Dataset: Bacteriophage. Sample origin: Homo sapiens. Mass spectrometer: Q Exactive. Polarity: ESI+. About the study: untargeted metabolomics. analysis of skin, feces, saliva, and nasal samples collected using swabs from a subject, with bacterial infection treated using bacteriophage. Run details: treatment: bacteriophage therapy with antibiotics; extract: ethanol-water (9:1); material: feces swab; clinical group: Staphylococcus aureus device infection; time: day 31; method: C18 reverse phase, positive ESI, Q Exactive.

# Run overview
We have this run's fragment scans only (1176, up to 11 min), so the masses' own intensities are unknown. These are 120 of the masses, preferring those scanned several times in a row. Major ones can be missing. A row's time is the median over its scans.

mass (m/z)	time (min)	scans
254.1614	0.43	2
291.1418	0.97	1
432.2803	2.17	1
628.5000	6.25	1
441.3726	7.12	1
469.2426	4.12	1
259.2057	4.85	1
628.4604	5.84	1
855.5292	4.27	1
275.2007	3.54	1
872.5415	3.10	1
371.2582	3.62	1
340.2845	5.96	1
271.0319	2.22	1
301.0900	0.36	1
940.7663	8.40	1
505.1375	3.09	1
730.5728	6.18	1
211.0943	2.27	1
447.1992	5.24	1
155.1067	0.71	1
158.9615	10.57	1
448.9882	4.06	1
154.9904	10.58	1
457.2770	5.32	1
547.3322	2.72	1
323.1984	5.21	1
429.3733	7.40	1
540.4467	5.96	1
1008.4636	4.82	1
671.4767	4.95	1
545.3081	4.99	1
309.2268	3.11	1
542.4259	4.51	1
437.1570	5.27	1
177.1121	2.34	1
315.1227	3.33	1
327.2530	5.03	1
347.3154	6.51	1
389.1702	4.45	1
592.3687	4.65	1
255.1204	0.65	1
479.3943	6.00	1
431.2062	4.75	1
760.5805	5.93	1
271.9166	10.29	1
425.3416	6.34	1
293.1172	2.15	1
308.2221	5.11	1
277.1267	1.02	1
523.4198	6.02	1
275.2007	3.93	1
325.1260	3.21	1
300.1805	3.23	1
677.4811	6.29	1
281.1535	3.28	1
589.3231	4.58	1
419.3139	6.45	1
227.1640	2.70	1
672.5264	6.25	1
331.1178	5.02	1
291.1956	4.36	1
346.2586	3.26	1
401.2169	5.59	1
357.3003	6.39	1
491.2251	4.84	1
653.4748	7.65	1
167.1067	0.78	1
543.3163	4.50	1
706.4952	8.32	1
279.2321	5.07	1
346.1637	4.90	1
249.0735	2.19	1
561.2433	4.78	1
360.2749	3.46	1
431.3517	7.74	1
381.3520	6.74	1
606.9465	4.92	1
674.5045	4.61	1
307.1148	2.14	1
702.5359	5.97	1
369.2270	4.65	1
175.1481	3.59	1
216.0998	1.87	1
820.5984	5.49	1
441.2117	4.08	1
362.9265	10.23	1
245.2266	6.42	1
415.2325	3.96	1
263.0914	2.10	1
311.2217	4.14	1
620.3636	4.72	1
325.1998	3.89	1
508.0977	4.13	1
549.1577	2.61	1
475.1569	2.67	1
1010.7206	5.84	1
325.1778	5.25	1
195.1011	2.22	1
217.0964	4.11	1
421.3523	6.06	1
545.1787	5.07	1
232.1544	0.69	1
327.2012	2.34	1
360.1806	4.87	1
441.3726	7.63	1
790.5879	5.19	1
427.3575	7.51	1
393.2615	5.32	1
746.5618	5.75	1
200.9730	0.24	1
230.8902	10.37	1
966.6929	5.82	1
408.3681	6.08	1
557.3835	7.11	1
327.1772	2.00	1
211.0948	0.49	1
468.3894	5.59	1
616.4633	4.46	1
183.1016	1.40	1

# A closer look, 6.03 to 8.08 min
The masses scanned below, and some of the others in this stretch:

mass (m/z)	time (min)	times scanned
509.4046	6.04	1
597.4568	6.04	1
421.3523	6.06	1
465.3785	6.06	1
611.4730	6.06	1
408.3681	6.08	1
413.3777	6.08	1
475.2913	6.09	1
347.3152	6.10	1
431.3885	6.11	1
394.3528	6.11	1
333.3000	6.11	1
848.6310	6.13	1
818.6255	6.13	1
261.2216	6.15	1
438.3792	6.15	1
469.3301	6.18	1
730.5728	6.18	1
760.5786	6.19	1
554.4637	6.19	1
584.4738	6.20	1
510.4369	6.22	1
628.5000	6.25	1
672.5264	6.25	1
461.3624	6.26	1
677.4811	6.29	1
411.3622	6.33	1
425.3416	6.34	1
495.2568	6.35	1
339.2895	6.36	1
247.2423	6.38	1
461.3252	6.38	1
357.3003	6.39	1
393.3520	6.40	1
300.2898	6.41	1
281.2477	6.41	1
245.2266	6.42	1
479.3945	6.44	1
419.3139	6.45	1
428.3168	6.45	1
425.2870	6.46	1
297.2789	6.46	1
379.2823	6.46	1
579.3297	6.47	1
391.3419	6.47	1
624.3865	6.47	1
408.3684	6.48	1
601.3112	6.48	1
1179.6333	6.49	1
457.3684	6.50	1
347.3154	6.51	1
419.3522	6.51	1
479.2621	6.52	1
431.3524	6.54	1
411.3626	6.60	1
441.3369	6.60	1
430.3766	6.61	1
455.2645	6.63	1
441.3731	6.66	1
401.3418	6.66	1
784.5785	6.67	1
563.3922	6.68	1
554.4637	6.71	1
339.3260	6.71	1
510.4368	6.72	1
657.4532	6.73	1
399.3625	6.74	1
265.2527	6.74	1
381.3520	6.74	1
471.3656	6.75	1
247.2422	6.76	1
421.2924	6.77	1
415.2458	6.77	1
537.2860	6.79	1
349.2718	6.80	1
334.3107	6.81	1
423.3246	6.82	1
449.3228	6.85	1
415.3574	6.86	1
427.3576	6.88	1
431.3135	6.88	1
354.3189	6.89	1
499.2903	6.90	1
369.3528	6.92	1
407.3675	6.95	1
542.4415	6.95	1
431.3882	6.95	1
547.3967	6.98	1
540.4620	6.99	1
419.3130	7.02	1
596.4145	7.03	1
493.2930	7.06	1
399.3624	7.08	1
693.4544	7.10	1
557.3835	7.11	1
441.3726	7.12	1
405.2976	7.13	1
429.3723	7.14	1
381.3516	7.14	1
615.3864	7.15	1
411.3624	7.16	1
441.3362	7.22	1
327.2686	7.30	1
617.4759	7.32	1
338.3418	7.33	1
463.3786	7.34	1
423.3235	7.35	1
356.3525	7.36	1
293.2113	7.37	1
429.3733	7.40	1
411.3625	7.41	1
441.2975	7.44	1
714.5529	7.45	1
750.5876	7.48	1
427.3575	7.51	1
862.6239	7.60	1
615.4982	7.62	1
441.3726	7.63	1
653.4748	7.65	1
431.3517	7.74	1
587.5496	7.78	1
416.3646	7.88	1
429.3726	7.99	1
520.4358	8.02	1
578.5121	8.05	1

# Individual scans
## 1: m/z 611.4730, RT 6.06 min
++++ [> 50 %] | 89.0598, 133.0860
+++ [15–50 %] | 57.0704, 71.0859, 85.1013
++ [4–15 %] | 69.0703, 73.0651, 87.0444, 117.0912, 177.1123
[M+H]+ of C32H66O10; a weak lead is CCCCCCCCCCCCCCOCCOCCOCCOCCOCCOCCOCCOCCOCCO or something close to it. (p = 0.56). Likely class: Organooxygen compounds.
Peak formulas, by exact mass:
57.0704: C4H9+
69.0703: C5H9+
71.0859: C5H11+
73.0651: C4H9O+
85.1013: C6H13+
87.0444: C4H7O2+
89.0598: C4H9O2+
117.0912: C6H13O2+
133.0860: C6H13O3+
177.1123: C8H17O4+

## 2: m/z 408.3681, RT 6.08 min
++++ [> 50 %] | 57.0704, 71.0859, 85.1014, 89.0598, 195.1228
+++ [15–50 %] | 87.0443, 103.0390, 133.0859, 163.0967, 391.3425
[M+NH4]+ of C22H46O5; a weak lead is 2-[2-[2-(2-tetradecoxyethoxy)ethoxy]ethoxy]ethanol, CCCCCCCCCCCCCCOCCOCCOCCOCCO or something close to it. (p = 0.66). Likely class: Organooxygen compounds.
Peak formulas, by exact mass:
57.0704: C4H9+
71.0859: C5H11+
85.1014: C6H13+
87.0443: C4H7O2+
103.0390: C4H7O3+
163.0967: C7H15O4+
195.1228: C8H19O5+
391.3425: C22H47O5+ (NH3 lost)

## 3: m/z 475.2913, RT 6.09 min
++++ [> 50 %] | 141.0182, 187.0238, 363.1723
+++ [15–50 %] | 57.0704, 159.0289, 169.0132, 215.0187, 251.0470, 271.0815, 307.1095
C24H43O9+; most likely C24H42O9 as [M+H]+. No structure assigned. (p = 0.87). Likely class: Carboxylic acids and derivatives. A better scan would help confirm this.
Peak formulas, by exact mass:
57.0704: C4H9+
141.0182: C6H5O4+
159.0289: C6H7O5+
169.0132: C7H5O5+
187.0238: C7H7O6+
215.0187: C8H7O7+

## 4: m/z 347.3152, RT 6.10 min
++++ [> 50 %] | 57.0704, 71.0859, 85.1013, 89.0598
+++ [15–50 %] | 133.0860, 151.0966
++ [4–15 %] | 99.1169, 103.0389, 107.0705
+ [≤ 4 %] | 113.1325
[M+H]+ of C20H42O4; probably 2-[2-(2-tetradecoxyethoxy)ethoxy]ethanol, CCCCCCCCCCCCCCOCCOCCOCCO or a near isomer. (p = 0.71). Likely class: Organooxygen compounds.
Peak formulas, by exact mass:
57.0704: C4H9+
71.0859: C5H11+
85.1013: C6H13+
99.1169: C7H15+
103.0389: C4H7O3+
107.0705: C4H11O3+
151.0966: C6H15O4+ (C14H28 lost)

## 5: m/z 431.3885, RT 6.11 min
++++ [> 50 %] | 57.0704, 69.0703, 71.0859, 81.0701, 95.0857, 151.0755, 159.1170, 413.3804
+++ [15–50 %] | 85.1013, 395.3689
C29H51O2+; most likely C29H50O2 as [M+H]+. No structure assigned. (p = 0.78). Likely class: Steroids and steroid derivatives.
Peak formulas, by exact mass:
57.0704: C4H9+
69.0703: C5H9+
71.0859: C5H11+
81.0701: C6H9+
85.1013: C6H13+
95.0857: C7H11+
151.0755: C9H11O2+
159.1170: C12H15+
395.3689: C29H47+ (2 H2O lost)
Possible structures for C29H50O2 [M+H]+ (probability):
11% Ikshusterol, CCC(CCC(C)C1CCC2C3C(O)C=C4CC(O)CCC4(C)C3CCC12C)C(C)C
8% Stigmast-4-ene-3,6-diol, CCC(CCC(C)C1CCC2C3CC(O)C4=CC(O)CCC4(C)C3CCC12C)C(C)C
4% stigmast-5-ene-3b,4b-diol, CCC(CCC(C)C1CCC2C3CC=C4C(O)C(O)CCC4(C)C3CCC12C)C(C)C
77% not listed

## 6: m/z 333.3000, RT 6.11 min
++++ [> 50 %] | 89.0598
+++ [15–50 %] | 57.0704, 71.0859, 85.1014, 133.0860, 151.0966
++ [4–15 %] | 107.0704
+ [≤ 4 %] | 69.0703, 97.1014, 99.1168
[M+H]+ of C19H40O4; a weak lead is 2-[2-(2-tridecoxyethoxy)ethoxy]ethanol, CCCCCCCCCCCCCOCCOCCOCCO or something close to it. (p = 0.65).
Peak formulas, by exact mass:
57.0704: C4H9+
71.0859: C5H11+
85.1014: C6H13+
107.0704: C4H11O3+
151.0966: C6H15O4+ (C13H26 lost)

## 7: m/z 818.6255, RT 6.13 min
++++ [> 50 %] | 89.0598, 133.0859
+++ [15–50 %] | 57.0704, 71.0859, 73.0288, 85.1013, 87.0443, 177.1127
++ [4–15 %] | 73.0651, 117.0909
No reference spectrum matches. No confident formula. Small ions: 133.0859 C6H13O3+, 117.0909 C6H13O2+, 89.0598 C4H9O2+, 87.0443 C4H7O2+, 85.1013 C6H13+, 73.0651 C4H9O+, 73.0288 C3H5O2+, 71.0859 C5H11+, 57.0704 C4H9+.

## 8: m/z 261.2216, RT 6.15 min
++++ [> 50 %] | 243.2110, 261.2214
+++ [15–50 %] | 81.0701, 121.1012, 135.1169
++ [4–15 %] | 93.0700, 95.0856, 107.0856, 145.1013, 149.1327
Tentatively the lipid FA 18:3 (C18H30O2, [M+H-H2O]+). (p = 0.54).
Peak formulas, by exact mass:
81.0701: C6H9+ (C12H20O lost)
93.0700: C7H9+ (C11H20O lost)
95.0856: C7H11+ (C11H18O lost)
107.0856: C8H11+ (C10H18O lost)
121.1012: C9H13+ (C9H16O lost)
135.1169: C10H15+ (C8H14O lost)
145.1013: C11H13+ (C7H16O lost)
149.1327: C11H17+ (C7H12O lost)
243.2110: C18H27+ (H2O lost)
261.2214: precursor

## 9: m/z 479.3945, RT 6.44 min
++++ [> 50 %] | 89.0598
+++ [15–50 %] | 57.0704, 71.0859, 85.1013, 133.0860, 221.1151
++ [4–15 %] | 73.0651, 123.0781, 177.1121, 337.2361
[M+H]+ of C26H54O7; a weak lead is 3,6,9,12,15,18-Hexaoxadotriacontan-1-ol, CCCCCCCCCCCCCCOCCOCCOCCOCCOCCOCCO or something close to it. (p = 0.65). Likely class: Organooxygen compounds.
Peak formulas, by exact mass:
57.0704: C4H9+
71.0859: C5H11+
73.0651: C4H9O+
85.1013: C6H13+

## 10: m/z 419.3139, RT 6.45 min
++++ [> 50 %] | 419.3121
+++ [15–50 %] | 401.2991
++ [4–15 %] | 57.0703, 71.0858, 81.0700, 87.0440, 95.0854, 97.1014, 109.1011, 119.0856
C24H44NaO4+; most likely C24H44O4 as [M+Na]+. No structure assigned. (p = 0.82).
Peak formulas, by exact mass:
57.0703: C4H9+
71.0858: C5H11+
81.0700: C6H9+
87.0440: C4H7O2+
95.0854: C7H11+
97.1014: C7H13+
109.1011: C8H13+
119.0856: C9H11+
419.3121: precursor

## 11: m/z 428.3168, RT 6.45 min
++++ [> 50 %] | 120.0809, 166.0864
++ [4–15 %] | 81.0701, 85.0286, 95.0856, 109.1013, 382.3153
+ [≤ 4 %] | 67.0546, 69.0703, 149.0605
C27H41NO3, seen as [M+H]+: FA 18:2 amide of phenylalanine.
Peak formulas, by exact mass:
67.0546: C5H7+
69.0703: C5H9+
81.0701: C6H9+
85.0286: C4H5O2+
95.0856: C7H11+
109.1013: C8H13+
120.0809: C8H10N+
149.0605: C9H9O2+
166.0864: C9H12NO2+

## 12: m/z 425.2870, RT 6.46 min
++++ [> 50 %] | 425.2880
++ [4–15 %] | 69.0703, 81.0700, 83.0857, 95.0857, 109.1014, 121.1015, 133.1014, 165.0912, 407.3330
Best ion formula, uncertain: C22H42NaO6+. Another ion of the same compound would help confirm this. (p = 0.61).
Peak formulas, by exact mass:
69.0703: C5H9+
81.0700: C6H9+
83.0857: C6H11+
95.0857: C7H11+
109.1014: C8H13+
121.1015: C9H13+
133.1014: C10H13+
165.0912: C10H13O2+
425.2880: precursor

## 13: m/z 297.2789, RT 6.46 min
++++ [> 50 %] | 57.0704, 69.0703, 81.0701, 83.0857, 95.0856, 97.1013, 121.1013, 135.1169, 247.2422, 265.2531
Tentatively the lipid FA 18:1 methyl ester (C19H36O2, [M+H]+). (p = 0.65).
Peak formulas, by exact mass:
57.0704: C4H9+
69.0703: C5H9+
81.0701: C6H9+
83.0857: C6H11+
95.0856: C7H11+
97.1013: C7H13+
121.1013: C9H13+
135.1169: C10H15+
247.2422: C18H31+
265.2531: C18H33O+ (CH4O lost)

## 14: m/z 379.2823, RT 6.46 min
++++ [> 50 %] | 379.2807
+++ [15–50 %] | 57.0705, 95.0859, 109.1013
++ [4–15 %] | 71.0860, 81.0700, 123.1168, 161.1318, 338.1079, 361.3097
Likely the lipid MG 18:1 (C21H40O4, [M+Na]+). Another ion of the same compound would help confirm this. (p = 0.80).
Peak formulas, by exact mass:
57.0705: C4H9+
71.0860: C5H11+
81.0700: C6H9+
95.0859: C7H11+
109.1013: C8H13+
123.1168: C9H15+
161.1318: C12H17+
379.2807: precursor

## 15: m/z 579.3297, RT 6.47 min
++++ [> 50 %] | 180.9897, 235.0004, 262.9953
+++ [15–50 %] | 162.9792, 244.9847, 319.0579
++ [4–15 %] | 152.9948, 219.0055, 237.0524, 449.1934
C28H52O10P+; most likely C28H51O10P as [M+H]+. No structure assigned. (p = 0.86).
Peak formulas, by exact mass:
152.9948: C3H6O5P+
162.9792: C4H4O5P+
180.9897: C4H6O6P+
219.0055: C7H8O6P+
235.0004: C7H8O7P+
237.0524: C8H14O6P+
244.9847: C8H6O7P+
262.9953: C8H8O8P+
449.1934: C20H34O9P+ (C8H18O lost)
Possible structures for C28H51O10P [M+H]+ (probability):
18% CCCCOC(=O)CC(C(=O)OCCCC)P(=O)(OCCCC)C(CC(=O)OCCCC)C(=O)OCCCC (in silico)
82% not listed

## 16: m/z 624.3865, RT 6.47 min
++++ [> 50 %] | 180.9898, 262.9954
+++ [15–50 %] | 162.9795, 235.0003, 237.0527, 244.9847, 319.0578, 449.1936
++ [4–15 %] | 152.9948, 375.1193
Best ion formula, uncertain: C30H59NO10P+. (p = 0.67).
Peak formulas, by exact mass:
152.9948: C3H6O5P+
162.9795: C4H4O5P+
180.9898: C4H6O6P+
235.0003: C7H8O7P+
237.0527: C8H14O6P+
244.9847: C8H6O7P+
262.9954: C8H8O8P+
319.0578: C12H16O8P+

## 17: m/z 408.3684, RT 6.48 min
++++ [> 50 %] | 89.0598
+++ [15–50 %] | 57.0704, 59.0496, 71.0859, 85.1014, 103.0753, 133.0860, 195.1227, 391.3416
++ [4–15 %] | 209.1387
[M+NH4]+ of C22H46O5; a weak lead is 2-[2-[2-(2-tetradecoxyethoxy)ethoxy]ethoxy]ethanol, CCCCCCCCCCCCCCOCCOCCOCCOCCO or something close to it. (p = 0.68). Likely class: Organooxygen compounds.
Peak formulas, by exact mass:
57.0704: C4H9+
59.0496: C3H7O+
71.0859: C5H11+
85.1014: C6H13+
103.0753: C5H11O2+
195.1227: C8H19O5+
209.1387: C9H21O5+ (C13H29N lost)
391.3416: C22H47O5+ (NH3 lost)

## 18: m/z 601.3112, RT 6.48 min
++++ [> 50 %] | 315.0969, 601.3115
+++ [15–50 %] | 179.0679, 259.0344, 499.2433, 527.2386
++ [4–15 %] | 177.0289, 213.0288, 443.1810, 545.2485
Comes out with scan 15, and the two masses fit one molecule, C28H51O10P, as [M+H]+ there and [M+Na]+ here. So this ion is probably C28H51NaO10P+.
Peak formulas, by exact mass:
177.0289: C4H11NaO4P+
179.0679: C8H12NaO3+
213.0288: C7H11NaO4P+
259.0344: C8H13NaO6P+
315.0969: C12H21NaO6P+
443.1810: C19H33NaO8P+ (C9H18O2 lost)
499.2433: C23H41NaO8P+ (C5H10O2 lost)
527.2386: C24H41NaO9P+ (C4H10O lost)
545.2485: C24H43NaO10P+ (C4H8 lost)
601.3115: precursor

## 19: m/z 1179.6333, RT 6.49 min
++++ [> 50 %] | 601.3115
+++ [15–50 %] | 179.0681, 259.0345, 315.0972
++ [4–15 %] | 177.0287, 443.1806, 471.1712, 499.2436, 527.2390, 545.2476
Appears at about the same time as scan 15, and the two masses fit one molecule, C28H51O10P, as [M+H]+ there and [2M+Na]+ here. The ion is then C56H102NaO20P2+.

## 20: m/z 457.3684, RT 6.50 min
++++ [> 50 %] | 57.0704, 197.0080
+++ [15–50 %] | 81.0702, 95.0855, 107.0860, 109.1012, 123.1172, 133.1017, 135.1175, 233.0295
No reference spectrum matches. No confident formula. Small ions: 135.1175 C10H15+, 133.1017 C10H13+, 123.1172 C9H15+, 109.1012 C8H13+, 107.0860 C8H11+, 95.0855 C7H11+, 81.0702 C6H9+, 57.0704 C4H9+.

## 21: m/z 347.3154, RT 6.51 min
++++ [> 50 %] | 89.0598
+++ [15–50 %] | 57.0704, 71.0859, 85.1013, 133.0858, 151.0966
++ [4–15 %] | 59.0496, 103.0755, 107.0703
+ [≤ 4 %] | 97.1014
[M+H]+ of C20H42O4; probably 2-[2-(2-tetradecoxyethoxy)ethoxy]ethanol, CCCCCCCCCCCCCCOCCOCCOCCO or a near isomer. (p = 0.70). Likely class: Organooxygen compounds.
Peak formulas, by exact mass:
57.0704: C4H9+
59.0496: C3H7O+
71.0859: C5H11+
85.1013: C6H13+
103.0755: C5H11O2+
107.0703: C4H11O3+
151.0966: C6H15O4+ (C14H28 lost)

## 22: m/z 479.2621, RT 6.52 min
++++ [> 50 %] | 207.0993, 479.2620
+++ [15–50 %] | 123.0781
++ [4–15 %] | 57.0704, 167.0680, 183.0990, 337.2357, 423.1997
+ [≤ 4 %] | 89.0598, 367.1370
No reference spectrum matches. Ranked ion formulas (unconfirmed): C24H40NaO8+, score 0.48. Neutral losses: C4H8 to 423.1997. Small ions: 57.0704 C4H9+.

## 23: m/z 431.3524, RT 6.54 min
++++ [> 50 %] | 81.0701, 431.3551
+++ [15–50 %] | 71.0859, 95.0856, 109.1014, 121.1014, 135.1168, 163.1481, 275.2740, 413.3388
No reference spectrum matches. No confident formula. Small ions: 163.1481 C12H19+, 135.1168 C10H15+, 121.1014 C9H13+, 109.1014 C8H13+, 95.0856 C7H11+, 81.0701 C6H9+, 71.0859 C5H11+.

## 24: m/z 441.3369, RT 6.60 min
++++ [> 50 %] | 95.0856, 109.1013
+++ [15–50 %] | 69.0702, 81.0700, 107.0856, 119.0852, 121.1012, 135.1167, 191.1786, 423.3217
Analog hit: enoxolone | CC1(C(=O)O)CCC2(C)CCC3(C)C(=CC(=O)C4C5(C)CCC(O)C(C)(C)C5CCC43C)C2C1 | [M+H-H2O]+ | delta -12.0000 | -C. That gives C29H45O3+. The formula is firmer than the structure.
Peak formulas, by exact mass:
69.0702: C5H9+
81.0700: C6H9+
95.0856: C7H11+
107.0856: C8H11+
109.1013: C8H13+
119.0852: C9H11+
121.1012: C9H13+
135.1167: C10H15+

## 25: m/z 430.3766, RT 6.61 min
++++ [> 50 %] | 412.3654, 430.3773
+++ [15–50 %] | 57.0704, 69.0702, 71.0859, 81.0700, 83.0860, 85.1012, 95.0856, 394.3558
C29H49O2+; most likely C29H48O2 as [M+H]+. No structure assigned. What was isolated is the M+1 isotope of that ion. (p = 0.77)

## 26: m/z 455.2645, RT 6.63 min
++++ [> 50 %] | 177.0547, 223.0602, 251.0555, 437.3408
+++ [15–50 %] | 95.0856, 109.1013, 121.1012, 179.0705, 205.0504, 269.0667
Best ion formula, uncertain: C24H39O8+. (p = 0.50).
Peak formulas, by exact mass:
95.0856: C7H11+
109.1013: C8H13+
121.1012: C9H13+
177.0547: C10H9O3+
179.0705: C10H11O3+
205.0504: C11H9O4+
223.0602: C11H11O5+
269.0667: C12H13O7+ (C12H26O lost)

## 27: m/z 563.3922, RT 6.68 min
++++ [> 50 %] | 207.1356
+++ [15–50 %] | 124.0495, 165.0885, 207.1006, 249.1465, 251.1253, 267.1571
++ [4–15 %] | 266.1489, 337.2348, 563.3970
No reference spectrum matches. No confident formula.

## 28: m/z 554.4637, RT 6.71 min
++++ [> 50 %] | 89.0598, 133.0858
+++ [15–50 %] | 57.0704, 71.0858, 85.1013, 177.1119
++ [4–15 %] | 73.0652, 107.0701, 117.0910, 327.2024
[M+NH4]+ of C29H60O8; a weak lead is CCCCCCCCCCCCCCCOCCOCCOCCOCCOCCOCCOCCO or something close to it. (p = 0.64). Likely class: Organooxygen compounds.
Peak formulas, by exact mass:
57.0704: C4H9+
71.0858: C5H11+
73.0652: C4H9O+
85.1013: C6H13+
107.0701: C4H11O3+
117.0910: C6H13O2+
327.2024: C14H31O8+

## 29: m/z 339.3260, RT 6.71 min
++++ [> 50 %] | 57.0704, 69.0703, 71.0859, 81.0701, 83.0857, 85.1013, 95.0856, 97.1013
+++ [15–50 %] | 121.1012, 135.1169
C22H43O2+; most likely C22H44O3 as [M+H-H2O]+. No structure assigned. (p = 0.83). Likely class: Fatty Acyls.
Peak formulas, by exact mass:
57.0704: C4H9+
69.0703: C5H9+
71.0859: C5H11+
81.0701: C6H9+
83.0857: C6H11+
85.1013: C6H13+
95.0856: C7H11+
97.1013: C7H13+
121.1012: C9H13+
135.1169: C10H15+

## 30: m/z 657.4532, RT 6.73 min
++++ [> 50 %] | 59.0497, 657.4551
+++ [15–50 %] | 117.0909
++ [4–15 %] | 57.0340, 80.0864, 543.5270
Best ion formula, uncertain: C34H66NaO10+. Another ion of the same compound would help confirm this. (p = 0.61).
Peak formulas, by exact mass:
57.0340: C3H5O+
59.0497: C3H7O+
117.0909: C6H13O2+
657.4551: precursor

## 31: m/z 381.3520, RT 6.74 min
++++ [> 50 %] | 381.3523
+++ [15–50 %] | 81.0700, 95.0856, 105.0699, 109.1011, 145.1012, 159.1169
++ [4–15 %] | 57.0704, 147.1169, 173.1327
C28H45+; most likely C28H48O2 as [M+H-2H2O]+. No structure assigned. (p = 0.82).
Peak formulas, by exact mass:
57.0704: C4H9+
81.0700: C6H9+
95.0856: C7H11+
105.0699: C8H9+
109.1011: C8H13+
145.1012: C11H13+
147.1169: C11H15+
159.1169: C12H15+
173.1327: C13H17+
381.3523: precursor

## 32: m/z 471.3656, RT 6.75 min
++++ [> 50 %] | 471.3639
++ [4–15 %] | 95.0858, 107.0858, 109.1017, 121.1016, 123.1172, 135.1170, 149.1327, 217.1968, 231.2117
[M+Na]+ of C25H52O6; a weak lead is CCCCCCCCCCCCCCCOCCOCCOCCOCCOCCO or something close to it. (p = 0.55). Likely class: Organooxygen compounds. Another ion of the same compound would help confirm this.
Peak formulas, by exact mass:
95.0858: C7H11+
107.0858: C8H11+
109.1017: C8H13+
121.1016: C9H13+
123.1172: C9H15+
135.1170: C10H15+
149.1327: C11H17+
231.2117: C17H27+
471.3639: precursor

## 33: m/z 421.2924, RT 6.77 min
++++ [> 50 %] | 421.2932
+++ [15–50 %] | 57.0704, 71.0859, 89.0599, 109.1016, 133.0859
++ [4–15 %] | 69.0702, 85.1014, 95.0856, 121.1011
Best ion formula, uncertain: C23H42NaO5+. (p = 0.76).
Peak formulas, by exact mass:
57.0704: C4H9+
69.0702: C5H9+
71.0859: C5H11+
85.1014: C6H13+
95.0856: C7H11+
109.1016: C8H13+
121.1011: C9H13+
421.2932: precursor

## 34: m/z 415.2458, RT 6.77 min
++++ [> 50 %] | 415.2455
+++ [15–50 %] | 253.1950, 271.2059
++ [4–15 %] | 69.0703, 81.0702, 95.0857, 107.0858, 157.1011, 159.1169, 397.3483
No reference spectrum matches. Ranked ion formulas (unconfirmed): C23H36NaO5+, score 0.14. Small ions: 159.1169 C12H15+, 157.1011 C12H13+, 107.0858 C8H11+, 95.0857 C7H11+, 81.0702 C6H9+, 69.0703 C5H9+.

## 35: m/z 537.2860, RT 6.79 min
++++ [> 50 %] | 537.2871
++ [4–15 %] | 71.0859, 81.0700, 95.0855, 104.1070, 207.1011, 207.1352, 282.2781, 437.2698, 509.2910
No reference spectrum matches. No confident formula. Neutral losses: CO to 509.2910. Small ions: 104.1070 C5H14NO+, 95.0855 C7H11+, 81.0700 C6H9+, 71.0859 C5H11+.

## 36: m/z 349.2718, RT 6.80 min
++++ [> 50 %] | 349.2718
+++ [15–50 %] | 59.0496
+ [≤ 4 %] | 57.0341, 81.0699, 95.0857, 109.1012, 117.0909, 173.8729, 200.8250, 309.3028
Composition C20H38NaO3+; not identified further. Another ion of the same compound would help confirm this. (p = 0.97).
Peak formulas, by exact mass:
57.0341: C3H5O+
59.0496: C3H7O+
81.0699: C6H9+
95.0857: C7H11+
109.1012: C8H13+
117.0909: C6H13O2+
349.2718: precursor

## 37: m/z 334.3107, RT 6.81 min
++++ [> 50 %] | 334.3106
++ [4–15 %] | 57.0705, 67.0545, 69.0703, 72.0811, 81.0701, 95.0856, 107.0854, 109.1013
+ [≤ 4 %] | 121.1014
Composition C22H40NO+; not identified further. (p = 1.00). Likely class: Fatty Acyls.
Peak formulas, by exact mass:
57.0705: C4H9+
67.0545: C5H7+
69.0703: C5H9+
72.0811: C4H10N+
81.0701: C6H9+
95.0856: C7H11+
107.0854: C8H11+
109.1013: C8H13+
121.1014: C9H13+
334.3106: precursor

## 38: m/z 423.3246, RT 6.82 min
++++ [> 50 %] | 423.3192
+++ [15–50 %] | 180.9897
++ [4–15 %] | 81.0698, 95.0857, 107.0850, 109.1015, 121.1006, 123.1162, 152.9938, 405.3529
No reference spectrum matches. No confident formula. Small ions: 109.1015 C8H13+, 107.0850 C8H11+, 95.0857 C7H11+, 81.0698 C6H9+.

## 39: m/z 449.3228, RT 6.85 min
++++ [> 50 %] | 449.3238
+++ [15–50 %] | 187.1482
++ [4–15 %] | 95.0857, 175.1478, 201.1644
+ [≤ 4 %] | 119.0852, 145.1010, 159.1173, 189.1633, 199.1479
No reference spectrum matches. Ranked ion formulas (unconfirmed): C22H45N2O7+, score 0.34. Small ions: 159.1173 C12H15+, 145.1010 C11H13+, 119.0852 C9H11+, 95.0857 C7H11+.

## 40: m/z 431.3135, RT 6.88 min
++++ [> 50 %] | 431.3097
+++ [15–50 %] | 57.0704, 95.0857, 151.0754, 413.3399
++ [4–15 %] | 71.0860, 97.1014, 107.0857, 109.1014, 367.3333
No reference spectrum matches. No confident formula. Small ions: 109.1014 C8H13+, 107.0857 C8H11+, 97.1014 C7H13+, 95.0857 C7H11+, 71.0860 C5H11+, 57.0704 C4H9+.

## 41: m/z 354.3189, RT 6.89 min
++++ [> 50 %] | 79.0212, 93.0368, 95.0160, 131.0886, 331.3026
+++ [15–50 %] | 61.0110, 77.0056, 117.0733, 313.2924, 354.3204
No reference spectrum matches. No confident formula.

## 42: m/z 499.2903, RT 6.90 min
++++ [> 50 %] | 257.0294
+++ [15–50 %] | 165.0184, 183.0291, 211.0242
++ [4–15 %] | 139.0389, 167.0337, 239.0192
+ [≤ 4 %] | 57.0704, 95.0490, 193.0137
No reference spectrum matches. Ranked ion formulas (unconfirmed): C26H43O9+, score 0.87. If C26H43O9+: fragments: 257.0294 C10H9O8+, 239.0192 C10H7O7+, 211.0242 C9H7O6+, 183.0291 C8H7O5+, 167.0337 C8H7O4+, 165.0184 C8H5O4+, 139.0389 C7H7O3+.

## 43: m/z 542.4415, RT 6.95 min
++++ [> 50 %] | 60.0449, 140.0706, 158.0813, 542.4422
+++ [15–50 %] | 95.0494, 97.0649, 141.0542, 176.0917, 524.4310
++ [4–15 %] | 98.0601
Best ion formula, uncertain: C31H60NO6+. A better scan would help confirm this. (p = 0.76).
Peak formulas, by exact mass:
60.0449: C2H6NO+
95.0494: C6H7O+
97.0649: C6H9O+
98.0601: C5H8NO+
140.0706: C7H10NO2+
141.0542: C7H9O3+
158.0813: C7H12NO3+
176.0917: C7H14NO4+
524.4310: C31H58NO5+ (H2O lost)
542.4422: precursor

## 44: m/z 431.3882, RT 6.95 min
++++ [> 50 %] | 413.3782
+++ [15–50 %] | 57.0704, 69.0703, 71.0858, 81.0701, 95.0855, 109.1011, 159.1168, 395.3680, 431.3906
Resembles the [M+H]+ spectrum of a known compound (CC(C)CCCC(C)C1CCC2C3CC4OC45CC(O)CCC5(C)C3CCC12C, m/z 403.3571); the precursor differs by +C2H4. So [M+H]+ of C29H50O2. The formula is firmer than the structure.
Peak formulas, by exact mass:
69.0703: C5H9+
71.0858: C5H11+
81.0701: C6H9+
95.0855: C7H11+
109.1011: C8H13+
159.1168: C12H15+
395.3680: C29H47+ (2 H2O lost)
413.3782: C29H49O+ (H2O lost)
431.3906: precursor

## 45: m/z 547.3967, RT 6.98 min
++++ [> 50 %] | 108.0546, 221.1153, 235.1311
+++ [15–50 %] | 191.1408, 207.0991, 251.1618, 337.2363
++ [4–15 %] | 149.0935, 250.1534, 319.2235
Best ion formula, uncertain: C31H56NaO6+. Another ion of the same compound would help confirm this. (p = 0.69).
Peak formulas, by exact mass:
149.0935: C8H14NaO+
191.1408: C11H20NaO+
207.0991: C10H16NaO3+
221.1153: C11H18NaO3+
235.1311: C12H20NaO3+
251.1618: C13H24NaO3+
319.2235: C18H32NaO3+

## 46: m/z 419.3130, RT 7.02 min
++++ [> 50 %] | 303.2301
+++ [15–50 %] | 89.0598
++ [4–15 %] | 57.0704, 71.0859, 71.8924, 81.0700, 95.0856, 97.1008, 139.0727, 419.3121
C24H44NaO4+; most likely C24H44O4 as [M+Na]+. No structure assigned. (p = 0.95). Likely class: Fatty Acyls.
Peak formulas, by exact mass:
57.0704: C4H9+
71.0859: C5H11+
81.0700: C6H9+
95.0856: C7H11+
97.1008: C7H13+
139.0727: C6H12NaO2+
303.2301: C18H32NaO2+ (C6H12O2 lost)
419.3121: precursor

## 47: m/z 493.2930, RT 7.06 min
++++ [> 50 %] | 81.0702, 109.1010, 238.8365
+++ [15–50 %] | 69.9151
Tentatively the lipid LPG O-18:3 (C24H45O8P, [M+H]+). (p = 0.53).
Peak formulas, by exact mass:
81.0702: C6H9+
109.1010: C8H13+

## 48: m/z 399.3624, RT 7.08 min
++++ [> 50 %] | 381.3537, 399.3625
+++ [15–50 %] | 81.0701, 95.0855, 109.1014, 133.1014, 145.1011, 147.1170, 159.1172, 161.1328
Composition C28H47O+; not identified further. (p = 1.00). Likely class: Steroids and steroid derivatives.
Peak formulas, by exact mass:
81.0701: C6H9+
95.0855: C7H11+
109.1014: C8H13+
133.1014: C10H13+
145.1011: C11H13+
147.1170: C11H15+
159.1172: C12H15+
161.1328: C12H17+
399.3625: precursor

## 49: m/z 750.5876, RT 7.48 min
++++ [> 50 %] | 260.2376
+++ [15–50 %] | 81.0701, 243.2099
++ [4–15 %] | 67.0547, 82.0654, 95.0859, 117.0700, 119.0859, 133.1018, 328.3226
Composition C44H80NO8+; not identified further. (p = 0.93). Likely class: Sphingolipids.
Peak formulas, by exact mass:
67.0547: C5H7+
81.0701: C6H9+
82.0654: C5H8N+
95.0859: C7H11+
117.0700: C9H9+
119.0859: C9H11+
133.1018: C10H13+
260.2376: C18H30N+

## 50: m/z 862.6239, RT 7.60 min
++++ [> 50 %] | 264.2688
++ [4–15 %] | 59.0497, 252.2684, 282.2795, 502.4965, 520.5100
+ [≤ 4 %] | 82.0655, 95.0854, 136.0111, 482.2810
Tentative: Hex2Cer 18:1;O2/16:0 (C46H87NO13, [M+H]+). Double-bond positions are not determined.
Peak formulas, by exact mass:
82.0655: C5H8N+
95.0854: C7H11+
252.2684: C17H34N+
264.2688: C18H34N+
282.2795: C18H36NO+
520.5100: C34H66NO2+

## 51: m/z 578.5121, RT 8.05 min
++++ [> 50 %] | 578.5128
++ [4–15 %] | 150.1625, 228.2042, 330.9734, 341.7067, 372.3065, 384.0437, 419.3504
Composition C34H69NNaO4+; not identified further. Another ion of the same compound would help confirm this.

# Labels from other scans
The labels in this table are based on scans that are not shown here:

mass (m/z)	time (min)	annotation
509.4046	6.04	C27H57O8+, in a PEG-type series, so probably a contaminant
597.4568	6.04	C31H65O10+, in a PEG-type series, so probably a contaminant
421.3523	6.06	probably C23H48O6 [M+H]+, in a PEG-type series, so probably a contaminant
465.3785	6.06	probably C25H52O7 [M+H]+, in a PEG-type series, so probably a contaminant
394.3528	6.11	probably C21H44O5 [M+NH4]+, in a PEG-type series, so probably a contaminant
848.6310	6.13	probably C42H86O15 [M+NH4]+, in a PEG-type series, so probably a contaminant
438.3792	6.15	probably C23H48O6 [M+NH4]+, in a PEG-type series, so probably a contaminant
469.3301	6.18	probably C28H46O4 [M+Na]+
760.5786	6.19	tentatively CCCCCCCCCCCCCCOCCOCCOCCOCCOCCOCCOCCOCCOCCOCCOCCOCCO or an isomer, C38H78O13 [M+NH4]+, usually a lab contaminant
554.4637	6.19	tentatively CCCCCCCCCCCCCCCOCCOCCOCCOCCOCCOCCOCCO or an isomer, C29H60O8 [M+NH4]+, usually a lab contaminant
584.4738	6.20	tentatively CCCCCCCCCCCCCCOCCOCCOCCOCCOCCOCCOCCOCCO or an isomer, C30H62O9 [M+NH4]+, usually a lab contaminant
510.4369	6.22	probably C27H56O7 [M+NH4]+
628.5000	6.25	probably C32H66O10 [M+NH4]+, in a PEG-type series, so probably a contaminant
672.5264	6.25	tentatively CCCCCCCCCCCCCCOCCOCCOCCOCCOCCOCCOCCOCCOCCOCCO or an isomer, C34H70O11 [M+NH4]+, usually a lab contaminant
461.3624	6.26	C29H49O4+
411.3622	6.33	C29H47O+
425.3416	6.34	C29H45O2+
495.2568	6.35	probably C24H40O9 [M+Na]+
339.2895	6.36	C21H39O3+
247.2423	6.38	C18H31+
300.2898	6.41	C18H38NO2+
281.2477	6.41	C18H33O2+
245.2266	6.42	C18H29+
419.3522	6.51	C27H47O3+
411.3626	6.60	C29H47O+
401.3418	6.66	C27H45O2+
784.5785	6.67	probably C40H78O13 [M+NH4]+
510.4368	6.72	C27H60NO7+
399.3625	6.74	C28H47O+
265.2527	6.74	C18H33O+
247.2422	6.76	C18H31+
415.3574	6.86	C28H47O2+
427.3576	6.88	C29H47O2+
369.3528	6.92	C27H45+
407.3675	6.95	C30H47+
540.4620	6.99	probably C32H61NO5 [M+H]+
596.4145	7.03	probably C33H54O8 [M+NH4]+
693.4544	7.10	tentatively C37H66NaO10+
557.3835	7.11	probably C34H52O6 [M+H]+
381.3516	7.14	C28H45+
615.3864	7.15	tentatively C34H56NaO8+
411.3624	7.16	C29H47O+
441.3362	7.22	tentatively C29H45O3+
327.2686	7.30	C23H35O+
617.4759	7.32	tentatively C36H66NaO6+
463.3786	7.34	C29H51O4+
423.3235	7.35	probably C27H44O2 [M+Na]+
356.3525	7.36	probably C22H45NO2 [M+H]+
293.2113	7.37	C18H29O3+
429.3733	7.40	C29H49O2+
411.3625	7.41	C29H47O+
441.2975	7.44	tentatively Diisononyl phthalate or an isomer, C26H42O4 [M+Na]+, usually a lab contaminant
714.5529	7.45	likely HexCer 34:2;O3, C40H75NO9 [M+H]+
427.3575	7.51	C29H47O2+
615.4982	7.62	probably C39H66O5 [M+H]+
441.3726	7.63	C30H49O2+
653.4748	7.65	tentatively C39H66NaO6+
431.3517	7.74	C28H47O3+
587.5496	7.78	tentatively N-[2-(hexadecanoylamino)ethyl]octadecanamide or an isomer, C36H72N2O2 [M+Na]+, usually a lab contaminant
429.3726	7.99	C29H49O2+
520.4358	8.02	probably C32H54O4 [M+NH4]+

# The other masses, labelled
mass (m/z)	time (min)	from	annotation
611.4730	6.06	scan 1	tentatively CCCCCCCCCCCCCCOCCOCCOCCOCCOCCOCCOCCOCCOCCO or an isomer, C32H66O10 [M+H]+, usually a lab contaminant
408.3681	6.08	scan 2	tentatively 2-[2-[2-(2-tetradecoxyethoxy)ethoxy]ethoxy]ethanol or an isomer, C22H46O5 [M+NH4]+, usually a lab contaminant
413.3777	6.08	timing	probably [M+H-H2O]+ of the molecule that gives 431.3885 (C29H50O2)
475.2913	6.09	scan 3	probably C24H42O9 [M+H]+
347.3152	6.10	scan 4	likely 2-[2-(2-tetradecoxyethoxy)ethoxy]ethanol or an isomer, C20H42O4 [M+H]+, usually a lab contaminant
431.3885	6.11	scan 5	probably C29H50O2 [M+H]+
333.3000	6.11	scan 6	tentatively 2-[2-(2-tridecoxyethoxy)ethoxy]ethanol or an isomer, C19H40O4 [M+H]+, usually a lab contaminant
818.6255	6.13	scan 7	unknown
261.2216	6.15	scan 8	tentatively FA 18:3, C18H30O2 [M+H-H2O]+
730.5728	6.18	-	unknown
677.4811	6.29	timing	probably [M+Na]+ of the molecule that gives 672.5264 (C34H70O11), usually a lab contaminant
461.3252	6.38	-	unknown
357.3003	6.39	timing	probably [M+H]+ of the molecule that gives 379.2823 (likely MG 18:1)
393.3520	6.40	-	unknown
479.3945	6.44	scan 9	tentatively 3,6,9,12,15,18-Hexaoxadotriacontan-1-ol or an isomer, C26H54O7 [M+H]+, usually a lab contaminant
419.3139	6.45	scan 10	probably C24H44O4 [M+Na]+
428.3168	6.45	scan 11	putatively FA 18:2 amide of phenylalanine, C27H41NO3 [M+H]+
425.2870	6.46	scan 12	tentatively C22H42NaO6+
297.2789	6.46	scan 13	tentatively FA 18:1 methyl ester, C19H36O2 [M+H]+
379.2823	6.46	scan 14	likely MG 18:1, C21H40O4 [M+Na]+
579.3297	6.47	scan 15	probably C28H51O10P [M+H]+
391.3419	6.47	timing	probably [M+H]+ of the molecule that gives 408.3684 (C22H46O5), usually a lab contaminant
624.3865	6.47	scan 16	tentatively C30H59NO10P+
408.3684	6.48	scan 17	tentatively 2-[2-[2-(2-tetradecoxyethoxy)ethoxy]ethoxy]ethanol or an isomer, C22H46O5 [M+NH4]+, usually a lab contaminant
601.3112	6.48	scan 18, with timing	probably [M+Na]+ of the molecule that gives 579.3297 (C28H51O10P)
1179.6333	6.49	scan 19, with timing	probably [2M+Na]+ of the molecule that gives 579.3297 (C28H51O10P)
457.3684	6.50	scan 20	unknown
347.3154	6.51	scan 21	likely 2-[2-(2-tetradecoxyethoxy)ethoxy]ethanol or an isomer, C20H42O4 [M+H]+, usually a lab contaminant
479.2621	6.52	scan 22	unknown
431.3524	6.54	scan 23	unknown
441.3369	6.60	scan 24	C29H45O3+
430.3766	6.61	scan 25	perhaps an isotope peak of C29H49O2+
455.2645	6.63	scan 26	tentatively C24H39O8+
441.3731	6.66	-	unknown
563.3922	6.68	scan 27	unknown
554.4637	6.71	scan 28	tentatively CCCCCCCCCCCCCCCOCCOCCOCCOCCOCCOCCOCCO or an isomer, C29H60O8 [M+NH4]+, usually a lab contaminant
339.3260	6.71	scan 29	probably C22H44O3 [M+H-H2O]+
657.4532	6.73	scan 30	tentatively C34H66NaO10+
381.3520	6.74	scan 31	probably C28H48O2 [M+H-2H2O]+
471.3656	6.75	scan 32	tentatively CCCCCCCCCCCCCCCOCCOCCOCCOCCOCCO or an isomer, C25H52O6 [M+Na]+, usually a lab contaminant
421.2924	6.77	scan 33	tentatively C23H42NaO5+
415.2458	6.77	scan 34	unknown
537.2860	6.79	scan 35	unknown
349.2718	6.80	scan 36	probably C20H38NaO3+
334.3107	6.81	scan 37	C22H40NO+
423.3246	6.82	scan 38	unknown
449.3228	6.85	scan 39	unknown
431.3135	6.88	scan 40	unknown
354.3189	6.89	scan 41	unknown
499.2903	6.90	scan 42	unknown
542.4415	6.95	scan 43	tentatively C31H60NO6+
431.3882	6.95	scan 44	probably C29H50O2 [M+H]+
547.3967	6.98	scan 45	tentatively C31H56NaO6+
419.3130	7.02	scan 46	probably C24H44O4 [M+Na]+
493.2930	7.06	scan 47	tentatively LPG O-18:3, C24H45O8P [M+H]+
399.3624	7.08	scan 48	C28H47O+
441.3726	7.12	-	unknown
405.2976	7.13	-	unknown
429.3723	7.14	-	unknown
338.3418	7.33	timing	probably [M+H-H2O]+ of the molecule that gives 356.3525 (C22H45NO2)
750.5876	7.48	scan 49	C44H80NO8+
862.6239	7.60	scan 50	tentatively Hex2Cer 18:1;O2/16:0 or an isomer, C46H87NO13 [M+H]+
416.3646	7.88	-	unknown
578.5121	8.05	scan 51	probably C34H69NNaO4+

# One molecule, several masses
- At 6.11 min, 2 masses probably come from one molecule, C29H50O2: 431.3885 [M+H]+ and 413.3777 [M+H-H2O]+.
- At 6.25 min, 2 masses probably come from one molecule, tentatively CCCCCCCCCCCCCCOCCOCCOCCOCCOCCOCCOCCOCCOCCOCCO or an isomer (C34H70O11), usually a lab contaminant: 672.5264 [M+NH4]+ and 677.4811 [M+Na]+.
- At 6.46 min, 2 masses probably come from one molecule, likely MG 18:1 (C21H40O4): 379.2823 [M+Na]+ and 357.3003 [M+H]+.
- At 6.47 min, 3 masses probably come from one molecule, C28H51O10P: 579.3297 [M+H]+, 601.3112 [M+Na]+ and 1179.6333 [2M+Na]+.
- At 6.48 min, 2 masses probably come from one molecule, tentatively 2-[2-[2-(2-tetradecoxyethoxy)ethoxy]ethoxy]ethanol or an isomer (C22H46O5), usually a lab contaminant: 408.3684 [M+NH4]+ and 391.3419 [M+H]+.
- At 7.36 min, 2 masses probably come from one molecule, C22H45NO2: 356.3525 [M+H]+ and 338.3418 [M+H-H2O]+.